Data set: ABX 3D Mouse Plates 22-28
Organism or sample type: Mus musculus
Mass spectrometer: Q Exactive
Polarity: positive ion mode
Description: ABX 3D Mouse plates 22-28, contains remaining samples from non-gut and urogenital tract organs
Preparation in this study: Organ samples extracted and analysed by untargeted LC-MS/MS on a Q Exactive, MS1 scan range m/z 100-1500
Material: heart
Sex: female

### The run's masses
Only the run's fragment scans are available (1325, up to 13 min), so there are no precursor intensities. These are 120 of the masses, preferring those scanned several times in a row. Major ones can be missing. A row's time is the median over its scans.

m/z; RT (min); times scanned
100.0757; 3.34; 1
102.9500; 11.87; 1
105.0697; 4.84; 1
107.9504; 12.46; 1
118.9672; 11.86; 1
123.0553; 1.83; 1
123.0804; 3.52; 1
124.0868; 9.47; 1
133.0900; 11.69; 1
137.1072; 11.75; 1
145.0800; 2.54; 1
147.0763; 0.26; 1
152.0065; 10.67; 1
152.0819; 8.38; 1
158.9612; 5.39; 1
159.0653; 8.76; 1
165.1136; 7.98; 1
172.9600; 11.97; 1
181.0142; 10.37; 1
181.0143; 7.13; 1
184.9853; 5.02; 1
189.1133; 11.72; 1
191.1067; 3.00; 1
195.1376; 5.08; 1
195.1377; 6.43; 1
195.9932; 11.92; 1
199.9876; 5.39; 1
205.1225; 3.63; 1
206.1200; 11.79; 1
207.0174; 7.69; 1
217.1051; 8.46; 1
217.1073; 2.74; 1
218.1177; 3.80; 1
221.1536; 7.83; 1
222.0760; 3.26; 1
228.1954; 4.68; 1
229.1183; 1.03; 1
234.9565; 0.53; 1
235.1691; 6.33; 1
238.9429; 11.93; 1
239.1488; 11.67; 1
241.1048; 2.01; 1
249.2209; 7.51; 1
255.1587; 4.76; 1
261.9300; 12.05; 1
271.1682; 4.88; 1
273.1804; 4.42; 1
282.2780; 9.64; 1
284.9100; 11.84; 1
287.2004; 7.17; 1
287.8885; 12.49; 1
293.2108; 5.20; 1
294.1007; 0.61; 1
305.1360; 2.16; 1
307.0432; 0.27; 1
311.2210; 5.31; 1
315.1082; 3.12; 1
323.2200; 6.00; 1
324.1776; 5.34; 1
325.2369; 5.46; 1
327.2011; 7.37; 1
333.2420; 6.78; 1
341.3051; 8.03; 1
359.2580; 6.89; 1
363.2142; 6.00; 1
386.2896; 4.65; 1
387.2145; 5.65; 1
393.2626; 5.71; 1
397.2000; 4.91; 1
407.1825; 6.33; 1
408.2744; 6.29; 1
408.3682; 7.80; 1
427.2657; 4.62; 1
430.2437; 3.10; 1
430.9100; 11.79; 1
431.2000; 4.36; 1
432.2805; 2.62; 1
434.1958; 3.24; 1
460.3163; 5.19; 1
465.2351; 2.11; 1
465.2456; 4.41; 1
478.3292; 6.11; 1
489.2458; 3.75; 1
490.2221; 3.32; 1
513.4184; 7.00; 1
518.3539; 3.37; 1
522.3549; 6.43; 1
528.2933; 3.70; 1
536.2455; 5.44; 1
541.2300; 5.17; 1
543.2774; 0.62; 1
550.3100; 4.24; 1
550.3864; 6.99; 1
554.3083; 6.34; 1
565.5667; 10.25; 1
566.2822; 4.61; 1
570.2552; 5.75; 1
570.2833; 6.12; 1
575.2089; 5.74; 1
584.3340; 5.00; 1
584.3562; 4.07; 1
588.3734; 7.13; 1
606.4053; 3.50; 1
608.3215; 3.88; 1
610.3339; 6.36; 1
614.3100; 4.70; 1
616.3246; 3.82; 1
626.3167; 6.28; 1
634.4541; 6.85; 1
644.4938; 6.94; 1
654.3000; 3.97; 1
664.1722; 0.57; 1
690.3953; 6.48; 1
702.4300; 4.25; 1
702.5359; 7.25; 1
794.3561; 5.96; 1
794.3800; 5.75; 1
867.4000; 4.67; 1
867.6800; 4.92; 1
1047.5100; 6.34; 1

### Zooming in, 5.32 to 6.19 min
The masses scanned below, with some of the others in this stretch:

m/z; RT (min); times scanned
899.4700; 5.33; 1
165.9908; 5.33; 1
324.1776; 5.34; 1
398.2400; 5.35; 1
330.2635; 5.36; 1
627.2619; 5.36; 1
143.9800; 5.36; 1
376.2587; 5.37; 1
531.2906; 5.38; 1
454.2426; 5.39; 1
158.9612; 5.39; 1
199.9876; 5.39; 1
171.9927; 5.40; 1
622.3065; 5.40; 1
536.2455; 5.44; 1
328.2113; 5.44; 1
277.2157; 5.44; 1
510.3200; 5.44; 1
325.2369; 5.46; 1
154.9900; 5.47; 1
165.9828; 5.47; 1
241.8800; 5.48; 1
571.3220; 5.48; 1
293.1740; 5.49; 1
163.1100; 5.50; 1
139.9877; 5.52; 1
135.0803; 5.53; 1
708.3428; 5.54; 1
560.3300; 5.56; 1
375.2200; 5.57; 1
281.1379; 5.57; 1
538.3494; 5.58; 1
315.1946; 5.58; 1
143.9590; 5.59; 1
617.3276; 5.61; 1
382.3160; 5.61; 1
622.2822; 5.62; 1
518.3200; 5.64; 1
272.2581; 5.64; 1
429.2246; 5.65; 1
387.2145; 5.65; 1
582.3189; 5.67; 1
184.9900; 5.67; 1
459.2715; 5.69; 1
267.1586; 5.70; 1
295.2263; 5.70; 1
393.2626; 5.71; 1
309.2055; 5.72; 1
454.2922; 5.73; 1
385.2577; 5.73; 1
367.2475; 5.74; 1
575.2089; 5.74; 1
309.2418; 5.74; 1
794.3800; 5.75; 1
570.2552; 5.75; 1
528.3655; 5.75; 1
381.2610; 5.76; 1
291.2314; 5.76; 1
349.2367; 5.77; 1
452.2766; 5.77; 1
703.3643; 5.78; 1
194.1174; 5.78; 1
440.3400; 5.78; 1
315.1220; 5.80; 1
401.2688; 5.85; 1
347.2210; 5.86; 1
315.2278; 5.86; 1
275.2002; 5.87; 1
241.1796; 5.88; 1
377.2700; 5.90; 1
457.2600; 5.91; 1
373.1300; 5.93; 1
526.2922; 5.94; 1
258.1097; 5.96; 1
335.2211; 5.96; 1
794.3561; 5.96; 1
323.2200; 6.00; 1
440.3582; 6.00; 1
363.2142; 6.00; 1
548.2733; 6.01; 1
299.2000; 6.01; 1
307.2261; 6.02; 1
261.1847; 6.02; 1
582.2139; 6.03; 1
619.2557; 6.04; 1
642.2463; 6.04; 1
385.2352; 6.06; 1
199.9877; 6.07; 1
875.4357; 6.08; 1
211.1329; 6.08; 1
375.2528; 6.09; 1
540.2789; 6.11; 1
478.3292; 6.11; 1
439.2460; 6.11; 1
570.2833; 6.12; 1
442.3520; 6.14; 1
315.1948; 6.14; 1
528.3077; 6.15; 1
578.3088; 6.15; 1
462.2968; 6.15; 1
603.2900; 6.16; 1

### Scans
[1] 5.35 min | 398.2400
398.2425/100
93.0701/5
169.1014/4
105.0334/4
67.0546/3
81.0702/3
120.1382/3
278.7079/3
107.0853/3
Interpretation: Tentatively CC(C)(C)C(=O)Nc1cc(NC(=O)C(C)(C)C)cc(NC(=O)C(C)(C)C)c1 (C21H33N3O3, [M+Na]+). This ion alone may not settle the call.
Peak assignments:
  67.0546 C5H7+
  81.0702 C6H9+
  93.0701 C7H9+
  105.0334 C7H5O+
  107.0853 C8H11+
  169.1014 C13H13+
  398.2425 precursor

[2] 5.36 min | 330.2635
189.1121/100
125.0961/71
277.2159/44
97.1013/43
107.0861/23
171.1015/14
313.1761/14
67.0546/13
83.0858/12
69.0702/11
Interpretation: Composition C18H36NO4+; not identified further. Likely class: Fatty Acyls.
Peak assignments:
  67.0546 C5H7+
  69.0702 C5H9+
  83.0858 C6H11+
  97.1013 C7H13+
  107.0861 C8H11+
  125.0961 C8H13O+
  171.1015 C9H15O3+ (C9H21NO lost)
  189.1121 C9H17O4+ (C9H19N lost)
  277.2159 C18H29O2+ (2 H2O + NH3 lost)

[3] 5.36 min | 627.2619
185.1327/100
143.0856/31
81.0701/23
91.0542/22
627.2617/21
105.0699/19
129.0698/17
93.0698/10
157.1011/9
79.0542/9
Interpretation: Tentative composition C28H44NaO14+. This ion alone may not settle the call.
Peak assignments:
  79.0542 C6H7+
  81.0701 C6H9+
  91.0542 C7H7+
  93.0698 C7H9+
  105.0699 C8H9+
  129.0698 C10H9+
  143.0856 C11H11+
  157.1011 C12H13+
  185.1327 C14H17+
  627.2617 precursor

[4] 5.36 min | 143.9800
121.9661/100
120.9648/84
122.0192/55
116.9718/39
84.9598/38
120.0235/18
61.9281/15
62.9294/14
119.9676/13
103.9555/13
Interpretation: Reads as inorganic or metal-containing ion.

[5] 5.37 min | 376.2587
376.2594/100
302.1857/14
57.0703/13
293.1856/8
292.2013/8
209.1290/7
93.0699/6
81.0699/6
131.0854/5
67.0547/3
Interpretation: Comes out with scan 1, and the two masses fit one molecule, C21H33N3O3, as [M+Na]+ there and [M+H]+ here. Tentatively CC(C)(C)C(=O)Nc1cc(NC(=O)C(C)(C)C)cc(NC(=O)C(C)(C)C)c1 (C21H33N3O3, [M+H]+). A better scan would help confirm this.
Candidates for C21H33N3O3 [M+H]+, with the chance of each:
  CC(C)(C)C(=O)Nc1cc(NC(=O)C(C)(C)C)cc(NC(=O)C(C)(C)C)c1, p=68%
  not listed, p=32%
Peak assignments:
  57.0703 C4H9+
  67.0547 C5H7+
  81.0699 C6H9+
  93.0699 C7H9+
  131.0854 C10H11+
  209.1290 C11H17N2O2+ (C10H17NO lost)
  292.2013 C16H26N3O2+ (C5H8O lost)
  293.1856 C16H25N2O3+ (C5H9N lost)
  302.1857 C17H24N3O2+ (C4H10O lost)
  376.2594 precursor

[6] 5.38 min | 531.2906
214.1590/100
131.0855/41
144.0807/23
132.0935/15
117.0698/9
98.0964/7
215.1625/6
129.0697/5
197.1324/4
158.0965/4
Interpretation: Tentative formulas, best first: C25H43N2O10+, score 0.72. Under C25H43N2O10+: assigned ions: 214.1590 C15H20N+, 197.1324 C15H17+, 158.0965 C11H12N+, 144.0807 C10H10N+, 131.0855 C10H11+, 129.0697 C10H9+, 117.0698 C9H9+, 98.0964 C6H12N+.

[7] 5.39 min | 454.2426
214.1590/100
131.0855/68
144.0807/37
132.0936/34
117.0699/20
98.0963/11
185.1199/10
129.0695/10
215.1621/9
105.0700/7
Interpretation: Tentative formulas, best first: C23H36NO8+, score 0.74. Under C23H36NO8+: fragment formulas: 214.1590 C15H20N+, 131.0855 C10H11+, 129.0695 C10H9+, 117.0699 C9H9+, 105.0700 C8H9+.

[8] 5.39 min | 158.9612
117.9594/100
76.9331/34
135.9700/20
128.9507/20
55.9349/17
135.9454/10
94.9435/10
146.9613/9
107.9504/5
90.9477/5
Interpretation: Reads as inorganic or metal-containing ion.

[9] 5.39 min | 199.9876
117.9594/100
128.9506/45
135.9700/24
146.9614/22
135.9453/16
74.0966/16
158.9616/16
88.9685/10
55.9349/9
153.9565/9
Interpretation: Reads as inorganic or metal-containing ion.

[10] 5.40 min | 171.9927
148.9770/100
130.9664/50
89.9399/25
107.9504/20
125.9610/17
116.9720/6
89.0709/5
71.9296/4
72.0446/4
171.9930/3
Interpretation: Reads as inorganic or metal-containing ion.

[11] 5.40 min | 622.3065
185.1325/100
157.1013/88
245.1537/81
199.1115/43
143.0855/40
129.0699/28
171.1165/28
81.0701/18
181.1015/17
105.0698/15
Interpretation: Tentative composition C28H48NO14+.
Candidates for C28H44O14 [M+NH4]+, with the chance of each:
  C=C(C(=O)OC)C1CCC2(C)C(OC3OC(CO)C(O)C(O)C3O)CCC(=C)C2C1OC1OC(CO)C(O)C(O)C1O (in silico), p=7%
  C=C(C(=O)OC)C1CCC2(C)C(OC3OC(CO)C(OC4OC(CO)C(O)C(O)C4O)C(O)C3O)CCC(=C)C2C1O (in silico), p=3%
  not listed, p=90%
Peak assignments:
  81.0701 C6H9+
  105.0698 C8H9+
  129.0699 C10H9+
  143.0855 C11H11+
  157.1013 C12H13+
  171.1165 C13H15+
  181.1015 C14H13+
  185.1325 C14H17+
  199.1115 C14H15O+
  245.1537 C16H21O2+

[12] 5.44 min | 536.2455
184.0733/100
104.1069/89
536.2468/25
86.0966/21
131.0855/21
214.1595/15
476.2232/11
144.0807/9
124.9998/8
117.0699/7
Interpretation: By mass alone: 144.0807 C10H10N+, 131.0855 C10H11+, 117.0699 C9H9+, 104.1069 C5H14NO+, 86.0966 C5H12N+. Often a marker: 104.1069 (choline); isomers are possible. Tentative formulas, best first: C25H39NNaO10+, score 0.21.

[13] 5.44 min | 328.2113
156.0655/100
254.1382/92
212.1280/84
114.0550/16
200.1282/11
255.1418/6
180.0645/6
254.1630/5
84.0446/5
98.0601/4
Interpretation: Tentative composition C17H30NO5+.
Peak assignments:
  84.0446 C4H6NO+
  98.0601 C5H8NO+
  114.0550 C5H8NO2+
  156.0655 C7H10NO3+ (C10H20O2 lost)
  180.0645 C9H10NO3+
  200.1282 C10H18NO3+ (C7H12O2 lost)
  212.1280 C11H18NO3+ (C6H12O2 lost)
  254.1382 C13H20NO4+ (C4H10O lost)

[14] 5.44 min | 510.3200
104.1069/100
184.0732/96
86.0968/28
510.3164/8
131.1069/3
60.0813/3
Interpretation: Tentatively the lipid LPC 16:1;O (C24H48NO8P, [M+H]+).
Peak assignments:
  86.0968 C5H12N+
  104.1069 C5H14NO+
  184.0732 C5H15NO4P+
  510.3164 precursor

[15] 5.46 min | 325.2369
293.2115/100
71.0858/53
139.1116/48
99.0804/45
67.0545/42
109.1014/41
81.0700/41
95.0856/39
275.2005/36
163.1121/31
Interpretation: Tentatively the lipid FA 18:3;O2 methyl ester (C19H32O4, [M+H]+).
Peak assignments:
  67.0545 C5H7+
  71.0858 C5H11+
  81.0700 C6H9+
  95.0856 C7H11+
  99.0804 C6H11O+
  109.1014 C8H13+
  139.1116 C9H15O+ (C10H18O3 lost)
  163.1121 C11H15O+ (C8H18O3 lost)
  275.2005 C18H27O2+
  293.2115 C18H29O3+ (CH4O lost)

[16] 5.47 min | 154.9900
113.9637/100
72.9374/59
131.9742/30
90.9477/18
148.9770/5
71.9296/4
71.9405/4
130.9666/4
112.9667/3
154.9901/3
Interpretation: Reads as inorganic or metal-containing ion.

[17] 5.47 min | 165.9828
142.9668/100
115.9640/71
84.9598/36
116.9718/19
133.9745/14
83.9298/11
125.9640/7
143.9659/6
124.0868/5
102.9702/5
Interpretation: Reads as inorganic or metal-containing ion.

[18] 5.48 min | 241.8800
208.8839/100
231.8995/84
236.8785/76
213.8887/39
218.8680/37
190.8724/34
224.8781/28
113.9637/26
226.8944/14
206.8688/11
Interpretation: Reads as inorganic or metal-containing ion.

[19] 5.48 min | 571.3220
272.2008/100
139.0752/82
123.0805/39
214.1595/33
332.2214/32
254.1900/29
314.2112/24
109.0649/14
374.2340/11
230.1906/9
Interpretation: Tentative composition C28H47N2O10+.
Peak assignments:
  109.0649 C7H9O+
  123.0805 C8H11O+
  139.0752 C8H11O2+
  214.1595 C15H20N+
  230.1906 C16H24N+
  254.1900 C18H24N+
  272.2008 C18H26NO+
  314.2112 C20H28NO2+
  332.2214 C20H30NO3+
  374.2340 C22H32NO4+ (C6H15NO6 lost)

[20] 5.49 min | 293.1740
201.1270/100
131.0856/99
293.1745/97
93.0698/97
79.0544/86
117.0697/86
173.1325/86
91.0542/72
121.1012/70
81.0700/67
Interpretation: Composition C17H25O4+; not identified further.
Peak assignments:
  79.0544 C6H7+
  81.0700 C6H9+
  91.0542 C7H7+
  93.0698 C7H9+
  117.0697 C9H9+ (C8H16O4 lost)
  121.1012 C9H13+ (C8H12O4 lost)
  131.0856 C10H11+ (C7H14O4 lost)
  173.1325 C13H17+ (C4H8O4 lost)
  201.1270 C14H17O+ (C3H8O3 lost)
  293.1745 precursor

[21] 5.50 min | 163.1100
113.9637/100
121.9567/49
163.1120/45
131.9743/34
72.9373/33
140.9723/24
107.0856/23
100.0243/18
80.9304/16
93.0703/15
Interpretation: By mass alone: 107.0856 C8H11+, 93.0703 C7H9+.

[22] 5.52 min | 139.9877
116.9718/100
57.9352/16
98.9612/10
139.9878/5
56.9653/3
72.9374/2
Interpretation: Reads as inorganic or metal-containing ion.

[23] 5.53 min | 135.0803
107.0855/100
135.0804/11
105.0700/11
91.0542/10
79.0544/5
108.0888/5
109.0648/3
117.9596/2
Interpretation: Composition C9H11O+; not identified further. Likely class: Benzene and substituted derivatives.
Peak assignments:
  79.0544 C6H7+ (C3H4O lost)
  91.0542 C7H7+ (C2H4O lost)
  105.0700 C8H9+ (CH2O lost)
  107.0855 C8H11+ (CO lost)
  135.0804 precursor

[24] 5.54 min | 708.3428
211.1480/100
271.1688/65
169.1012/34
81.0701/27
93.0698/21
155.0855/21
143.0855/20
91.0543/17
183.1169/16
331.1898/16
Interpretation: Likely formula C32H50O16 ([M+NH4]+, ion C32H54NO16+).
Peak assignments:
  81.0701 C6H9+
  91.0543 C7H7+
  93.0698 C7H9+
  143.0855 C11H11+
  155.0855 C12H11+
  169.1012 C13H13+
  183.1169 C14H15+
  211.1480 C16H19+
  271.1688 C18H23O2+
  331.1898 C20H27O4+

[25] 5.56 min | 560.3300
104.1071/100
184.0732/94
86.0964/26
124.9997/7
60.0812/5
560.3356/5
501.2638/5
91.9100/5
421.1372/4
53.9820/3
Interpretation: Composition C26H52NNaO8P+; not identified further. Likely class: Glycerophospholipids. This ion alone may not settle the call.
Peak assignments:
  60.0812 C3H10N+
  86.0964 C5H12N+
  104.1071 C5H14NO+
  560.3356 precursor

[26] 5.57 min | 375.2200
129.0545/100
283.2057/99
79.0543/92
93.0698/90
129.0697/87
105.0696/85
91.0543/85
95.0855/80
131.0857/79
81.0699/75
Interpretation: By mass alone: 131.0857 C10H11+, 129.0697 C10H9+, 129.0545 C6H9O3+, 105.0696 C8H9+, 95.0855 C7H11+, 93.0698 C7H9+, 91.0543 C7H7+, 81.0699 C6H9+, 79.0543 C6H7+. Often a marker: 91.0543 (benzyl or tropylium); isomers are possible.

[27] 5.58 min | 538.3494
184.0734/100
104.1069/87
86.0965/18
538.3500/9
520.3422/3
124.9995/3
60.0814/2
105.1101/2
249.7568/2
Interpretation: Lipid LPC 18:1;O (C26H52NO8P, [M+H]+); chains and positions are not fixed.
Peak assignments:
  86.0965 C5H12N+
  104.1069 C5H14NO+
  184.0734 C5H15NO4P+
  538.3500 precursor

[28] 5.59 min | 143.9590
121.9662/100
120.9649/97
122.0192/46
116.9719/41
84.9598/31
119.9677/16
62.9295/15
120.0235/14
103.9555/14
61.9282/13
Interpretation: Reads as inorganic or metal-containing ion.

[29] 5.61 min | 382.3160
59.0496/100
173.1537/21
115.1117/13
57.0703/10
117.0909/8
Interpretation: Likely formula C19H40O6 ([M+NH4]+, ion C19H44NO6+). Likely class: Organooxygen compounds.
Candidates for C19H40O6 [M+NH4]+, with the chance of each:
  5,8,11,14-tetramethyl-4,7,10,13,16-pentaoxaicosan-2-ol, CCCCOCC(C)OCC(C)OCC(C)OCC(C)OCC(C)O, p=21%
  CCCCOC(C)COC(C)COC(C)COC(C)COC(C)CO, p=10%
  CC(C)COC(C)COC(C)COC(C)COC(C)COC(C)CO, p=6%
  not listed, p=63%
Peak assignments:
  57.0703 C4H9+
  59.0496 C3H7O+
  115.1117 C7H15O+
  117.0909 C6H13O2+
  173.1537 C10H21O2+

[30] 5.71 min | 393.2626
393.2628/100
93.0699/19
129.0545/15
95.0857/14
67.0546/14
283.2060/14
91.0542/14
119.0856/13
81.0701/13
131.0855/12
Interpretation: Composition C23H37O5+; not identified further.
Peak assignments:
  67.0546 C5H7+
  81.0701 C6H9+
  91.0542 C7H7+
  93.0699 C7H9+
  95.0857 C7H11+
  119.0856 C9H11+
  129.0545 C6H9O3+
  131.0855 C10H11+
  283.2060 C20H27O+
  393.2628 precursor

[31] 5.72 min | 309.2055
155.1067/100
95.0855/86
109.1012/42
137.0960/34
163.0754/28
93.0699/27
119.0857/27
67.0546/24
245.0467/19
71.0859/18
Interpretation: Composition C18H29O4+; not identified further.
Peak assignments:
  67.0546 C5H7+
  71.0859 C5H11+
  93.0699 C7H9+
  95.0855 C7H11+
  109.1012 C8H13+
  119.0857 C9H11+ (C9H18O4 lost)
  137.0960 C9H13O+ (C9H16O3 lost)
  155.1067 C9H15O2+ (C9H14O2 lost)
  163.0754 C10H11O2+ (C8H18O2 lost)

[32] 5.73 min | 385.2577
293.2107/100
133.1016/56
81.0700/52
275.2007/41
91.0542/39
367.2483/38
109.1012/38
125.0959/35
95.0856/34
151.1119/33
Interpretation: Composition C21H37O6+; not identified further.
Peak assignments:
  81.0700 C6H9+
  91.0542 C7H7+
  95.0856 C7H11+
  109.1012 C8H13+
  125.0959 C8H13O+
  133.1016 C10H13+
  151.1119 C10H15O+
  275.2007 C18H27O2+
  293.2107 C18H29O3+ (C3H8O3 lost)
  367.2483 C21H35O5+ (H2O lost)

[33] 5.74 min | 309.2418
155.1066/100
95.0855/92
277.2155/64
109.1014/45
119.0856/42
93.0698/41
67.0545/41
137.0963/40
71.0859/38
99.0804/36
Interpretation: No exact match. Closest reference: FA 18:1;O methyl ester ([M+H-H2O]+ 295.2632), shifted by +13.9793 (+O -H2). (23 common, 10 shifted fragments) That gives C19H33O3+. Treat the relationship as a lead only.
Peak assignments:
  67.0545 C5H7+
  71.0859 C5H11+
  93.0698 C7H9+
  95.0855 C7H11+
  99.0804 C6H11O+
  109.1014 C8H13+
  119.0856 C9H11+ (C10H22O3 lost)
  137.0963 C9H13O+ (C10H20O2 lost)
  277.2155 C18H29O2+ (CH4O lost)

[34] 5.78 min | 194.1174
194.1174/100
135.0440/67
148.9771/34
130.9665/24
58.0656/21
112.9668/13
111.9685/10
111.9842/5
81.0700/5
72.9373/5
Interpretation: Composition C11H16NO2+; not identified further.
Candidates for C11H16NO2 [M]+, with the chance of each:
  (4-carboxyphenyl)methyl-trimethylazanium, C[N+](C)(C)Cc1ccc(C(=O)O)cc1, p=38%
  not listed, p=62%
Peak assignments:
  58.0656 C3H8N+ (C8H8O2 lost)
  81.0700 C6H9+ (C5H7NO2 lost)
  135.0440 C8H7O2+ (C3H9N lost)
  194.1174 precursor

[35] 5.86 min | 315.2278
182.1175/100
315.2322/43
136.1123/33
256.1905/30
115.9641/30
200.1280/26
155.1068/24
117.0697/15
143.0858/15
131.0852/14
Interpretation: Composition C16H31N2O4+; not identified further.
Peak assignments:
  117.0697 C9H9+
  131.0852 C10H11+
  136.1123 C9H14N+ (C7H17NO4 lost)
  143.0858 C11H11+
  155.1068 C9H15O2+ (C7H16N2O2 lost)
  182.1175 C10H16NO2+ (C6H15NO2 lost)
  200.1280 C10H18NO3+ (C6H13NO lost)
  256.1905 C14H26NO3+ (C2H5NO lost)

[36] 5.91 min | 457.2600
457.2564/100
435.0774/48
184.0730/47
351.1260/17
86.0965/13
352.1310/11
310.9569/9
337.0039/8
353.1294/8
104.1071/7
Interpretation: By mass alone: 104.1071 C5H14NO+, 86.0965 C5H12N+.

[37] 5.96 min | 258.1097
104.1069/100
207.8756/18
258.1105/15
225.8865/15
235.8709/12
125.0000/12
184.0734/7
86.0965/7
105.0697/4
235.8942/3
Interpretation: Composition C8H21NO6P+; not identified further.
Peak assignments:
  86.0965 C5H12N+ (C3H9O6P lost)
  104.1069 C5H14NO+ (C3H7O5P lost)
  125.0000 C2H6O4P+ (C6H15NO2 lost)
  184.0734 C5H15NO4P+ (C3H6O2 lost)
  258.1105 precursor

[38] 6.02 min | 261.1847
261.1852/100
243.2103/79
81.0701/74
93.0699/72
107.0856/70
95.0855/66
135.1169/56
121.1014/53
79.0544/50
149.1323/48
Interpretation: Composition C17H25O2+; not identified further.
Peak assignments:
  79.0544 C6H7+ (C11H18O2 lost)
  81.0701 C6H9+ (C11H16O2 lost)
  93.0699 C7H9+ (C10H16O2 lost)
  95.0855 C7H11+ (C10H14O2 lost)
  107.0856 C8H11+ (C9H14O2 lost)
  121.1014 C9H13+ (C8H12O2 lost)
  135.1169 C10H15+ (C7H10O2 lost)
  149.1323 C11H17+ (C6H8O2 lost)
  261.1852 precursor

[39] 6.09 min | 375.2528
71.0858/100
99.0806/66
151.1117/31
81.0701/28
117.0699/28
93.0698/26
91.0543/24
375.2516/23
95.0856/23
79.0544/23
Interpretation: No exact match. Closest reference: Prorenoate, CC12CCC(=O)C=C1C1CC1C1C2CCC2(C)C1CCC2(O)CCC(=O)O ([M+H]+ 373.2373), shifted by +2.0157 (+H2). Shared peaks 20, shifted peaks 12. That gives C23H34O4 ([M+H]+). The link is tentative.
Peak assignments:
  71.0858 C5H11+
  79.0544 C6H7+
  81.0701 C6H9+
  91.0543 C7H7+
  93.0698 C7H9+
  95.0856 C7H11+
  99.0806 C6H11O+
  117.0699 C9H9+
  151.1117 C10H15O+
  375.2516 precursor

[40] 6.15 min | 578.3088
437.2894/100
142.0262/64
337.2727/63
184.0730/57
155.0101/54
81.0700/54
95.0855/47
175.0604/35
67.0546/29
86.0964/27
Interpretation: Composition C27H49NO10P+; not identified further. Likely class: Glycerophospholipids.
Peak assignments:
  67.0546 C5H7+
  81.0700 C6H9+
  86.0964 C5H12N+
  95.0855 C7H11+
  142.0262 C2H9NO4P+
  155.0101 C3H8O5P+
  175.0604 C7H11O5+
  184.0730 C5H15NO4P+
  337.2727 C21H37O3+
  437.2894 C25H41O6+ (C2H8NO4P lost)

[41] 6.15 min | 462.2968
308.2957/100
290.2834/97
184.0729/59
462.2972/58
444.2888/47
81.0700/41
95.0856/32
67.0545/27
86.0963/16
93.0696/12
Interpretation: Composition C23H45NO6P+; not identified further. Likely class: Glycerophospholipids.
Peak assignments:
  67.0545 C5H7+
  81.0700 C6H9+
  86.0963 C5H12N+
  93.0696 C7H9+
  95.0856 C7H11+
  184.0729 C5H15NO4P+
  290.2834 C20H36N+ (C3H9O6P lost)
  308.2957 C20H38NO+ (C3H7O5P lost)
  444.2888 C23H43NO5P+ (H2O lost)
  462.2972 precursor

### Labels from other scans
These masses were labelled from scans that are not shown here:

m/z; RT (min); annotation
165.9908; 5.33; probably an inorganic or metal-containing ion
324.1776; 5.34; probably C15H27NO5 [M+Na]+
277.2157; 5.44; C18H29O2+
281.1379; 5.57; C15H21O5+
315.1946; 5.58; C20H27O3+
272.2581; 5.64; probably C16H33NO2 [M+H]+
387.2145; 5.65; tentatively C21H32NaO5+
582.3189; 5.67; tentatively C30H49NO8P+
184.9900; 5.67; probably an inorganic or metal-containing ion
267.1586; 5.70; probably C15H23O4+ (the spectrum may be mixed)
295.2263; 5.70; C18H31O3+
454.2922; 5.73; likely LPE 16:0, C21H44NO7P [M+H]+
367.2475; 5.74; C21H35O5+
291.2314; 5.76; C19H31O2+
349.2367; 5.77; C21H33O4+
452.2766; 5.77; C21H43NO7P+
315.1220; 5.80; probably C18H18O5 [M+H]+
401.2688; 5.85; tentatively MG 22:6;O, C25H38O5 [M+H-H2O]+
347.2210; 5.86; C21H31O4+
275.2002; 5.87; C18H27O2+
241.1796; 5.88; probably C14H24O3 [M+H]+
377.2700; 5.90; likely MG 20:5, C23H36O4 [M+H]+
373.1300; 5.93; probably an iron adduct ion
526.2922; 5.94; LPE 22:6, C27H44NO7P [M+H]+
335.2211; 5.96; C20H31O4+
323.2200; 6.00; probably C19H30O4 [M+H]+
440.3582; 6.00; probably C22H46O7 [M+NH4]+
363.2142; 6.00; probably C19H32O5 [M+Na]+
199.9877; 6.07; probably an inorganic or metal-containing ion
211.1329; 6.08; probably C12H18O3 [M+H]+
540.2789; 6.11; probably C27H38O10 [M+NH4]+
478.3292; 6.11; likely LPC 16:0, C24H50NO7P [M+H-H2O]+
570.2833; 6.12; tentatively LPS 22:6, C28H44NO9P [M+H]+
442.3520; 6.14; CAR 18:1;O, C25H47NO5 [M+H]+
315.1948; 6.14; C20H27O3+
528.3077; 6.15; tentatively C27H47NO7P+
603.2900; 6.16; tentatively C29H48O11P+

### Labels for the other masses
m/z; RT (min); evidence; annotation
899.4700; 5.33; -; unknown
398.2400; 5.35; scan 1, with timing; probably [M+Na]+ of the molecule that gives 376.2587 (C21H33N3O3), usually a lab contaminant
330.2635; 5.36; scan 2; C18H36NO4+
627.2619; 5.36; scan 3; tentatively C28H44NaO14+
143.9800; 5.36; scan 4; probably an inorganic or metal-containing ion
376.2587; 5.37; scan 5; tentatively CC(C)(C)C(=O)Nc1cc(NC(=O)C(C)(C)C)cc(NC(=O)C(C)(C)C)c1, C21H33N3O3 [M+H]+, usually a lab contaminant
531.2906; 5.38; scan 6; unknown
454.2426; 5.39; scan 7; unknown
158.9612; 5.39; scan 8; probably an inorganic or metal-containing ion
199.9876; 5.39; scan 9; probably an inorganic or metal-containing ion
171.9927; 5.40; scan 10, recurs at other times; probably an inorganic or metal-containing ion (perhaps background, or a peak's tail)
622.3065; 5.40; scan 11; tentatively C28H48NO14+
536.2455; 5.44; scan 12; unknown
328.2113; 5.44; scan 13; tentatively C17H30NO5+
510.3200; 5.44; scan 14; tentatively LPC 16:1;O, C24H48NO8P [M+H]+
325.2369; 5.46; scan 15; tentatively FA 18:3;O2 methyl ester, C19H32O4 [M+H]+
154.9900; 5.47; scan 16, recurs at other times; probably an inorganic or metal-containing ion (perhaps background, or a peak's tail)
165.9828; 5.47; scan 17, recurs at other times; probably an inorganic or metal-containing ion (perhaps background, or a peak's tail)
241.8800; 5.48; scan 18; probably an inorganic or metal-containing ion
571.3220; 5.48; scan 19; tentatively C28H47N2O10+
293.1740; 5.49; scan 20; C17H25O4+
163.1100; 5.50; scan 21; unknown
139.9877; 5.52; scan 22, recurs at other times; probably an inorganic or metal-containing ion (perhaps background, or a peak's tail)
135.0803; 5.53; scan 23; C9H11O+
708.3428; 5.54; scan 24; probably C32H50O16 [M+NH4]+
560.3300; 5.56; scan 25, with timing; probably [M+Na]+ of the molecule that gives 538.3494 (LPC 18:1;O)
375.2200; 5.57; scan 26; unknown
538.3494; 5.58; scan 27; LPC 18:1;O, C26H52NO8P [M+H]+
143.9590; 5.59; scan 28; probably an inorganic or metal-containing ion
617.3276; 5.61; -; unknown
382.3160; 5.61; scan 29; probably C19H40O6 [M+NH4]+
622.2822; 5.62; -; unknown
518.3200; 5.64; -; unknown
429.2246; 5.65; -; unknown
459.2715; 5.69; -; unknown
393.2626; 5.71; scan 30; C23H37O5+
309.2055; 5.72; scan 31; C18H29O4+
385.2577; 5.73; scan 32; C21H37O6+
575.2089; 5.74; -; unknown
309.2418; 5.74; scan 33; C19H33O3+
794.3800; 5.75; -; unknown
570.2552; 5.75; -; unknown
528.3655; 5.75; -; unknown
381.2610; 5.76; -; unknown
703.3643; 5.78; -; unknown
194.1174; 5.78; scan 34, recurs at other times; C11H16NO2+ (perhaps background, or a peak's tail)
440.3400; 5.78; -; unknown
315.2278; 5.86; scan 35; C16H31N2O4+
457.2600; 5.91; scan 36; unknown
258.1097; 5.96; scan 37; C8H21NO6P+
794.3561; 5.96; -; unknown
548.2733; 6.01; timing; probably [M+Na]+ of the molecule that gives 526.2922 (LPE 22:6)
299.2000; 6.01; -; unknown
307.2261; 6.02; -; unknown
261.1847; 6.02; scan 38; C17H25O2+
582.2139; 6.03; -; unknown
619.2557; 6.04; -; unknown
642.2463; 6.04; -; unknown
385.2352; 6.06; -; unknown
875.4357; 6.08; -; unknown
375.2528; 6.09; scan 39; probably C23H34O4 [M+H]+
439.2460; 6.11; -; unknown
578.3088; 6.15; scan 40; C27H49NO10P+
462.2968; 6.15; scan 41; C23H45NO6P+

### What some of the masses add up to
- At 5.37 min, 2 masses probably come from one molecule, tentatively CC(C)(C)C(=O)Nc1cc(NC(=O)C(C)(C)C)cc(NC(=O)C(C)(C)C)c1 (C21H33N3O3), usually a lab contaminant: 376.2587 [M+H]+ and 398.2400 [M+Na]+.
- At 5.58 min, 2 masses probably come from one molecule, LPC 18:1;O (C26H52NO8P): 538.3494 [M+H]+ and 560.3300 [M+Na]+.
- At 5.94 min, 2 masses probably come from one molecule, LPE 22:6 (C27H44NO7P): 526.2922 [M+H]+ and 548.2733 [M+Na]+.